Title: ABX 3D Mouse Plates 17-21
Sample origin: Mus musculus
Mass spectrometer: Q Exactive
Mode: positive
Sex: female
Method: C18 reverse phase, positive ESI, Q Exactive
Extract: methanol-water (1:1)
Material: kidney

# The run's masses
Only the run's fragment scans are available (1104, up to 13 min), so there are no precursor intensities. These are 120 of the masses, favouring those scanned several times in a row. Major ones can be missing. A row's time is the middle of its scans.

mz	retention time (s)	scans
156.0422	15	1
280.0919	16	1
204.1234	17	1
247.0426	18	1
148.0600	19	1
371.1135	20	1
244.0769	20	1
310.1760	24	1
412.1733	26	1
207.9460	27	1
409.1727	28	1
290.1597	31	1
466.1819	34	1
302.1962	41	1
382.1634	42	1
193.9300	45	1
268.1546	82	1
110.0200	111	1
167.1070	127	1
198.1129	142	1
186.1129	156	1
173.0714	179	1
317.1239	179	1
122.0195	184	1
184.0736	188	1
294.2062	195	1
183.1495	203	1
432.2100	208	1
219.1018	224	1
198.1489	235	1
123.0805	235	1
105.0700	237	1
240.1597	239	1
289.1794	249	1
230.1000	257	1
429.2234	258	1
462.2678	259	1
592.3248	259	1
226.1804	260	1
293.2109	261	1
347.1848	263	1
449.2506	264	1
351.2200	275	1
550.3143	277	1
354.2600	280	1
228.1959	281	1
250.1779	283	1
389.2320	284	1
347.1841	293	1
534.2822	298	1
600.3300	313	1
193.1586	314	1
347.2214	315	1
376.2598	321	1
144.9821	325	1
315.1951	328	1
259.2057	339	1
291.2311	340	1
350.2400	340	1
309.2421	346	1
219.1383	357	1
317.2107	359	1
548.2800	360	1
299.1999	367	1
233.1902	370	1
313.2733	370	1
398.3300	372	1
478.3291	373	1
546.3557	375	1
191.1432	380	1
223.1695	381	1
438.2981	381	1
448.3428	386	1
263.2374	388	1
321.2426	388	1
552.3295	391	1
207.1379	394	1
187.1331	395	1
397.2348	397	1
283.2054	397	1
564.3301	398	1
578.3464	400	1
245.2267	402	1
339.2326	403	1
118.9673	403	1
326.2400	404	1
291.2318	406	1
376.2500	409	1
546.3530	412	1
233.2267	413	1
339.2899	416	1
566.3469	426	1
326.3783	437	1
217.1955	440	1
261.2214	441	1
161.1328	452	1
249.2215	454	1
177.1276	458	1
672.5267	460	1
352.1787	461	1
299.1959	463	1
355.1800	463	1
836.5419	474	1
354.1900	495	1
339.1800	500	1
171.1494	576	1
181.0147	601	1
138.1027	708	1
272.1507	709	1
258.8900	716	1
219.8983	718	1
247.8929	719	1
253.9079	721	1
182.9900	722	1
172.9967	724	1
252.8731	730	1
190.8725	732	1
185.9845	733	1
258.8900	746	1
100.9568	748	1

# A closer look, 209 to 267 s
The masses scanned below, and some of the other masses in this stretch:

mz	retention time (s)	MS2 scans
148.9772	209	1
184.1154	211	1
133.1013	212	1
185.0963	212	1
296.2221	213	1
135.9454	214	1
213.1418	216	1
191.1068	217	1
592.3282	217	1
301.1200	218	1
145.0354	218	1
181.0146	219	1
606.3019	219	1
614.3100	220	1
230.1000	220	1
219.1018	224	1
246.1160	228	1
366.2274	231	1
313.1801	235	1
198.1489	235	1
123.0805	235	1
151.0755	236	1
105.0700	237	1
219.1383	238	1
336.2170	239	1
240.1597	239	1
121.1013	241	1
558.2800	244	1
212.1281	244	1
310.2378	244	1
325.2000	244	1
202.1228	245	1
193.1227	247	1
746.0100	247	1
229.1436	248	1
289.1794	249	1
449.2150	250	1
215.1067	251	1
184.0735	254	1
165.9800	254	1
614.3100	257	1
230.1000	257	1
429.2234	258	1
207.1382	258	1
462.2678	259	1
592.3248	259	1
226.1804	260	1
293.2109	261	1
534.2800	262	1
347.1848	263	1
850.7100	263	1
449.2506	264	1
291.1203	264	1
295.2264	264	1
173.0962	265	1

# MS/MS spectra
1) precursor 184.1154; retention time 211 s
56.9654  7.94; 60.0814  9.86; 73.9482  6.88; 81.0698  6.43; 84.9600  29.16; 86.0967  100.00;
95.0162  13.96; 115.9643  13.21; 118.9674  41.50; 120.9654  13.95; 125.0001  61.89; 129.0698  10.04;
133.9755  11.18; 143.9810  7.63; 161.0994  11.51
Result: Ion formula probably C10H18NS+.

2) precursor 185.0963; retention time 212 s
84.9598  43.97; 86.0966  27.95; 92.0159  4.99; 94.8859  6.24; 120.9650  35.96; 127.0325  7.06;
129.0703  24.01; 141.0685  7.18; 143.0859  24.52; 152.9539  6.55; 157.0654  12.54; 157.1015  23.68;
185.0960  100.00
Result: Neutral losses: CO to 157.1015, C2H4 to 157.0654, C2H2O to 143.0859. Low-mass fragments fit 157.1015 C12H13+, 143.0859 C11H11+, 129.0703 C10H9+. No confident formula. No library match.

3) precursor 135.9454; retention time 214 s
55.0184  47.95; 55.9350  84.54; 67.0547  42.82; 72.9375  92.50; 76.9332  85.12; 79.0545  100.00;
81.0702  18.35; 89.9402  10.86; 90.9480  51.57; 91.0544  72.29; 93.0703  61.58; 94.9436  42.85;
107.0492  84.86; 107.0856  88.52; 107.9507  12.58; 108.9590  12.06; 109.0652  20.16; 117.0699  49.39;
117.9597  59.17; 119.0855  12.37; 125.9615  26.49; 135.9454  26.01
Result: Likely iron adduct ion: FeCH4O4+. Confidence 0.97.

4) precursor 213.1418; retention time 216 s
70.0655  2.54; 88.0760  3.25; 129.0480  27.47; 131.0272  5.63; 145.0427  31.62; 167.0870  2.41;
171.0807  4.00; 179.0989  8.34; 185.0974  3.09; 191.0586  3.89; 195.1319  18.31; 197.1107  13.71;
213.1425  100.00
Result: Neutral losses: H2O to 195.1319. Low-mass fragments fit 70.0655 C4H8N+. No confident formula. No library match.

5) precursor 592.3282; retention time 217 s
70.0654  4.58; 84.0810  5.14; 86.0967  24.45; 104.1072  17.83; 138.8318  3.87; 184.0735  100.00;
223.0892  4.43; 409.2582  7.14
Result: Tentative formulas, best first: C35H46NO7+, score 0.55. Assuming C35H46NO7+: assigned product ions: 409.2582 C23H37O6+, 104.1072 C5H14NO+, 86.0967 C5H12N+, 84.0810 C5H10N+, 70.0654 C4H8N+. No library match.

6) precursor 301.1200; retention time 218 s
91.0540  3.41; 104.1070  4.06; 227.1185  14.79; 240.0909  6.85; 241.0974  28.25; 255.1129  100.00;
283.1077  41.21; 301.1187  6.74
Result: Ion C16H17N2O4+, likely [M+H]+ of C16H16N2O4; structure open. Confidence 0.86.
Candidates for C16H16N2O4 [M+H]+, with the chance of each: C=CC1=C(C)C(=CC2=C(C)C(=CCC(=O)O)C(=O)N2)NC1=O (in silico): 5% | C=CC1=C(C)C(=O)NC1=CC1=C(C)C(=CCC(=O)O)C(=O)N1 (in silico): 5% | other: 90%
Annotated peaks: 301.1187 = precursor | 283.1077 = C16H15N2O3+ loss of H2O | 255.1129 = C15H15N2O2+ loss of CH2O2 | 241.0974 = C14H13N2O2+ loss of C2H4O2 | 227.1185 = C14H15N2O+ loss of C2H2O3

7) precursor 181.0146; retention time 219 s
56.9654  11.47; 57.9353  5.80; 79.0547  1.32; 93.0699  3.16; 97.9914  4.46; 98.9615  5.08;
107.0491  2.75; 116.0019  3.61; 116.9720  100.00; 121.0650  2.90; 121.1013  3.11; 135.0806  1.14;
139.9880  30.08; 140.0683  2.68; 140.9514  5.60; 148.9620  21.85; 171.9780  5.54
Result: Likely inorganic or metal-containing ion. Confidence 0.80.

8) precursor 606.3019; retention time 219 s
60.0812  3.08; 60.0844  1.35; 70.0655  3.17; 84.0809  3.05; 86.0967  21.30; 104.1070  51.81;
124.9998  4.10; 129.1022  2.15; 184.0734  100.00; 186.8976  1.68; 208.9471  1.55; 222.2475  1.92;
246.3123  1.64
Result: Ion formula probably C28H49NO11P+. Confidence 0.54.
Annotated peaks: 184.0734 = C5H15NO4P+ | 124.9998 = C2H6O4P+ | 104.1070 = C5H14NO+ | 86.0967 = C5H12N+

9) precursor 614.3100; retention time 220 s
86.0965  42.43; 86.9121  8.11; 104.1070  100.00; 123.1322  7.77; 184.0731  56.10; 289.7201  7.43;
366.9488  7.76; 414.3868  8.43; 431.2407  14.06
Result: Ion formula probably C30H49NO10P+. Confidence 0.90.
Annotated peaks: 431.2407 = C18H40O9P+ loss of C12H9NO | 184.0731 = C5H15NO4P+ | 104.1070 = C5H14NO+ | 86.0965 = C5H12N+

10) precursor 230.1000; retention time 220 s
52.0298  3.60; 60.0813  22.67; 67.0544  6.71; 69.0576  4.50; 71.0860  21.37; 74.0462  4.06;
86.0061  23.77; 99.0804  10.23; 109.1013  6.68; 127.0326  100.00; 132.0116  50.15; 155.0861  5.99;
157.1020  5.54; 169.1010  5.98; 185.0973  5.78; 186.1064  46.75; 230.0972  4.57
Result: Low-mass fragments fit 169.1010 C13H13+, 157.1020 C12H13+, 155.0861 C12H11+, 99.0804 C6H11O+, 71.0860 C5H11+, 67.0544 C5H7+, 60.0813 C3H10N+. No confident formula. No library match.

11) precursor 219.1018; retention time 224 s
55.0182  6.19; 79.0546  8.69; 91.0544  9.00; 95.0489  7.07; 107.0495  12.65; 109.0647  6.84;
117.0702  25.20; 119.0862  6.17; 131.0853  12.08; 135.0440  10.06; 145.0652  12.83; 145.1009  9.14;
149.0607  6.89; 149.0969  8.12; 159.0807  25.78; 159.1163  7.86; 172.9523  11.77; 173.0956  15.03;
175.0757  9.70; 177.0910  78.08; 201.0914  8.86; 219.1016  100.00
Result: The ion is C13H15O3+. Confidence 1.00.
Annotated peaks: 219.1016 = precursor | 201.0914 = C13H13O2+ loss of H2O | 177.0910 = C11H13O2+ loss of C2H2O | 175.0757 = C11H11O2+ loss of C2H4O | 173.0956 = C12H13O+ loss of CH2O2 | 159.0807 = C11H11O+ loss of C2H4O2 | 149.0969 = C10H13O+ loss of C3H2O2 | 149.0607 = C9H9O2+ loss of C4H6O | 145.1009 = C11H13+ loss of C2H2O3 | 145.0652 = C10H9O+ loss of C3H6O2 | 135.0440 = C8H7O2+ loss of C5H8O | 131.0853 = C10H11+ loss of C3H4O3 | 119.0862 = C9H11+ loss of C4H4O3 | 117.0702 = C9H9+ loss of C4H6O3 | 109.0647 = C7H9O+ loss of C6H6O2 | 107.0495 = C7H7O+ loss of C6H8O2 | 95.0489 = C6H7O+ loss of C7H8O2 | 91.0544 = C7H7+ loss of C6H8O3 | 79.0546 = C6H7+ loss of C7H8O3 | 55.0182 = C3H3O+ loss of C10H12O2

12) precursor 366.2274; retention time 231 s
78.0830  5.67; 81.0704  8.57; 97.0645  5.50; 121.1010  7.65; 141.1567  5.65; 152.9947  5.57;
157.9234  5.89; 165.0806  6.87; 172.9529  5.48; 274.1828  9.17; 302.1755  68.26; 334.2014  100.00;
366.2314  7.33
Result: Ion C20H32NO5+, likely [M+H]+ of C20H31NO5; structure open. Confidence 0.92.
Annotated peaks: 366.2314 = precursor | 334.2014 = C19H28NO4+ loss of CH4O | 302.1755 = C18H24NO3+ | 121.1010 = C9H13+ | 97.0645 = C6H9O+ | 81.0704 = C6H9+

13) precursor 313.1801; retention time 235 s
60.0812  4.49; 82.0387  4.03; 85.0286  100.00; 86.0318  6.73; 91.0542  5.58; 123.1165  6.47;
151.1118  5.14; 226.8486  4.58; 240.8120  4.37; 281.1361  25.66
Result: Ion formula probably C20H25O3+. Confidence 0.83.
Annotated peaks: 151.1118 = C10H15O+ loss of C10H10O2 | 123.1165 = C9H15+ loss of C11H10O3 | 91.0542 = C7H7+ | 85.0286 = C4H5O2+

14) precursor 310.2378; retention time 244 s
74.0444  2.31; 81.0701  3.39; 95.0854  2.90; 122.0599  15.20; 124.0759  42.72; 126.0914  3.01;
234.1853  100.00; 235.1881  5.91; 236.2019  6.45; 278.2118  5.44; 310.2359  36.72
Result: Ion formula probably C18H32NO3+. Confidence 0.73.
Annotated peaks: 310.2359 = precursor | 278.2118 = C17H28NO2+ loss of CH4O | 236.2019 = C15H26NO+ loss of C3H6O2 | 234.1853 = C15H24NO+ loss of C3H8O2 | 124.0759 = C7H10NO+ loss of C11H22O2 | 122.0599 = C7H8NO+ loss of C11H24O2

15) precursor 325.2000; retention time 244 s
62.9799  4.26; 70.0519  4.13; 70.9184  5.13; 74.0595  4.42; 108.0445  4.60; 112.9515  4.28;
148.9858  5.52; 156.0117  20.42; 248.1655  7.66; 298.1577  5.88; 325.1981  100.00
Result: Low-mass fragments fit 108.0445 C6H6NO+, 74.0595 C3H8NO+. No confident formula. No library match.

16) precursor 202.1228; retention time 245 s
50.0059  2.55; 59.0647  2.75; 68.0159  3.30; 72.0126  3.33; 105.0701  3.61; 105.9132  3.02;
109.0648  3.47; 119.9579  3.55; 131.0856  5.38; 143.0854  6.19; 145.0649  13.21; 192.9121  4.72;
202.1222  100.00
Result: The ion is C13H16NO+. Confidence 0.96.
Annotated peaks: 202.1222 = precursor | 145.0649 = C10H9O+ loss of C3H7N | 143.0854 = C11H11+ loss of C2H5NO | 131.0856 = C10H11+ loss of C3H5NO | 109.0648 = C7H9O+ loss of C6H7N | 105.0701 = C8H9+ loss of C5H7NO

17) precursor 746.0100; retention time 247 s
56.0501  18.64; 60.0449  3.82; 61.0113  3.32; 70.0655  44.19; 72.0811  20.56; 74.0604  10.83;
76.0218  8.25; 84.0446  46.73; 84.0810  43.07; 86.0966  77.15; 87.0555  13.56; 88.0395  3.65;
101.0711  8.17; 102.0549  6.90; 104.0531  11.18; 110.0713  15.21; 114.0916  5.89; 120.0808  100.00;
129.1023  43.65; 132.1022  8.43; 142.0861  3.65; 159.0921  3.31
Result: Low-mass fragments fit 132.1022 C6H14NO2+, 129.1023 C6H13N2O+, 120.0808 C8H10N+, 114.0916 C6H12NO+, 110.0713 C5H8N3+, 102.0549 C4H8NO2+, 101.0711 C4H9N2O+, 87.0555 C3H7N2O+, 86.0966 C5H12N+, 84.0810 C5H10N+, 84.0446 C4H6NO+, 74.0604 C3H8NO+, 72.0811 C4H10N+, 70.0655 C4H8N+, 56.0501 C3H6N+. Commonly read as 120.0808 (phenylalanine immonium), 110.0713 (histidine immonium), 86.0966 (leucine or isoleucine immonium), though other structures fit. No confident formula. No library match.

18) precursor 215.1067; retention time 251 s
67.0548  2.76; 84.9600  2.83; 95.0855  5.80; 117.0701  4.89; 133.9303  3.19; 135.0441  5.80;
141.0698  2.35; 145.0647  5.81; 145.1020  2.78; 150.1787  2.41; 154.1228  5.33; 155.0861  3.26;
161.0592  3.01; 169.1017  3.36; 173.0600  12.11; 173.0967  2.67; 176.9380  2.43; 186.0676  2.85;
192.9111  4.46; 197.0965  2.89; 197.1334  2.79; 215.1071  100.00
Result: The ion is C14H15O2+. Confidence 0.96.
Annotated peaks: 215.1071 = precursor | 197.0965 = C14H13O+ loss of H2O | 186.0676 = C12H10O2+• | 173.0967 = C12H13O+ loss of C2H2O | 173.0600 = C11H9O2+ loss of C3H6 | 169.1017 = C13H13+ loss of CH2O2 | 161.0592 = C10H9O2+ loss of C4H6 | 155.0861 = C12H11+ loss of C2H4O2 | 145.1020 = C11H13+ loss of C3H2O2 | 145.0647 = C10H9O+ loss of C4H6O | 141.0698 = C11H9+ loss of C3H6O2 | 135.0441 = C8H7O2+ loss of C6H8 | 117.0701 = C9H9+ loss of C5H6O2 | 95.0855 = C7H11+ loss of C7H4O2 | 67.0548 = C5H7+ loss of C9H8O2

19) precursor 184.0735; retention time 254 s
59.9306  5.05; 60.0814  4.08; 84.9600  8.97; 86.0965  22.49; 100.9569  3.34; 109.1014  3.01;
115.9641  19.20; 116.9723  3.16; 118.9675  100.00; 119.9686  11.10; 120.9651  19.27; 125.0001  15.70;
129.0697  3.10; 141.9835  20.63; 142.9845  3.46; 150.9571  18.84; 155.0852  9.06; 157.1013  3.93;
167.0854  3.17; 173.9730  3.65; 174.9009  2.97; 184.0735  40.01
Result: The ion is C5H15NO4P+. Much of the strong signal is not assigned to this ion.

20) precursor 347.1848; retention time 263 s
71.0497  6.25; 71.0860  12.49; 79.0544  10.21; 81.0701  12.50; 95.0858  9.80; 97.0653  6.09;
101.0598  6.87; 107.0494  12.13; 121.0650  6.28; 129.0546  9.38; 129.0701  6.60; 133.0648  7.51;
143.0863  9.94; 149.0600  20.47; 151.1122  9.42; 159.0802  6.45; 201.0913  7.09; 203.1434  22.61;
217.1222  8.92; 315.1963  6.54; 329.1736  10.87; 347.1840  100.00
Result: The ion is C20H27O5+. Confidence 0.98.
Annotated peaks: 347.1840 = precursor | 217.1222 = C14H17O2+ loss of C6H10O3 | 203.1434 = C14H19O+ loss of C6H8O4 | 201.0913 = C13H13O2+ loss of C7H14O3 | 159.0802 = C11H11O+ loss of C9H16O4 | 151.1122 = C10H15O+ loss of C10H12O4 | 149.0600 = C9H9O2+ loss of C11H18O3 | 143.0863 = C11H11+ | 133.0648 = C9H9O+ | 129.0701 = C10H9+ | 129.0546 = C6H9O3+ | 121.0650 = C8H9O+ | 107.0494 = C7H7O+ | 101.0598 = C5H9O2+ | 97.0653 = C6H9O+ | 95.0858 = C7H11+ | 81.0701 = C6H9+ | 79.0544 = C6H7+ | 71.0860 = C5H11+ | 71.0497 = C4H7O+

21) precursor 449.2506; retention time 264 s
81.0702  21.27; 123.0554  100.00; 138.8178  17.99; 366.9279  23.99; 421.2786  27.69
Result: Low-mass fragments fit 123.0554 C6H7N2O+, 81.0702 C6H9+. No confident formula. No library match.

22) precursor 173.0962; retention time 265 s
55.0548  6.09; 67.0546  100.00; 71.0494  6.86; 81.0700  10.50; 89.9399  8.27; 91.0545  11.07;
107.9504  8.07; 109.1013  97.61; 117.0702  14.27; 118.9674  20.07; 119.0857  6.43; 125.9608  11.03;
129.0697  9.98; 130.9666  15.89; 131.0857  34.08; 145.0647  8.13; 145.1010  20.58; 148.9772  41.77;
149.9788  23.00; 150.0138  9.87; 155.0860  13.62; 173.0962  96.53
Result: Ion formula probably C12H13O+.

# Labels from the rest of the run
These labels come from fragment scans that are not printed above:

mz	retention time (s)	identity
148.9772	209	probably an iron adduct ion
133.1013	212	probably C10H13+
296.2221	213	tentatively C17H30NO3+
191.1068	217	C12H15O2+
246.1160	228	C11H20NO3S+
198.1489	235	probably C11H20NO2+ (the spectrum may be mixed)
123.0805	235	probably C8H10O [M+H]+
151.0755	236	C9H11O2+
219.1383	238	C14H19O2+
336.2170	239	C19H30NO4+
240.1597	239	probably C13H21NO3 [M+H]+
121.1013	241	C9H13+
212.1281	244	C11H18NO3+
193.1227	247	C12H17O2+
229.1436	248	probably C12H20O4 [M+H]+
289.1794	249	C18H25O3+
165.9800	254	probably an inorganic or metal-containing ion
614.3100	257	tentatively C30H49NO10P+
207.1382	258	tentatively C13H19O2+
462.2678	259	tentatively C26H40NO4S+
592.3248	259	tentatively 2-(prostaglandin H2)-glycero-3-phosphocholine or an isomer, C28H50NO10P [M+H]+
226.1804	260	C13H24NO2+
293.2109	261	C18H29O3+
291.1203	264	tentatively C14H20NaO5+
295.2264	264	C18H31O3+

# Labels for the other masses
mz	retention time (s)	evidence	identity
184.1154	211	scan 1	tentatively C10H18NS+
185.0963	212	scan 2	not assigned
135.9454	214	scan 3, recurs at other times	probably an iron adduct ion (perhaps background, or a peak's tail)
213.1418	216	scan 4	not assigned
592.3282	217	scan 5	not assigned
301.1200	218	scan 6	probably C16H16N2O4 [M+H]+
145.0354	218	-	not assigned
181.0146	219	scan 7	probably an inorganic or metal-containing ion
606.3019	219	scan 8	tentatively C28H49NO11P+
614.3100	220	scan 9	tentatively C30H49NO10P+
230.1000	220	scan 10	not assigned
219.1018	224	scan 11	C13H15O3+
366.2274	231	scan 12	probably C20H31NO5 [M+H]+
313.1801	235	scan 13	tentatively C20H25O3+
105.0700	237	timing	probably [M+H-H2O]+ of the molecule that gives 123.0805 (C8H10O)
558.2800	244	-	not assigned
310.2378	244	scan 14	tentatively C18H32NO3+
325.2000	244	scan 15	not assigned
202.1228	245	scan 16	C13H16NO+
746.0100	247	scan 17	not assigned
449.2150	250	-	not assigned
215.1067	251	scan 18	C14H15O2+
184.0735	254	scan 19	probably C5H15NO4P+ (the spectrum may be mixed)
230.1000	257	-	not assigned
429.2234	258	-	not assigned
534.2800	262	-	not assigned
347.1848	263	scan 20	C20H27O5+
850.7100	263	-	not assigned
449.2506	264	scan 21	not assigned
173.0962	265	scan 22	tentatively C12H13O+

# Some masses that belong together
- At 235 s, 2 masses probably come from one molecule, C8H10O: 123.0805 [M+H]+ and 105.0700 [M+H-H2O]+.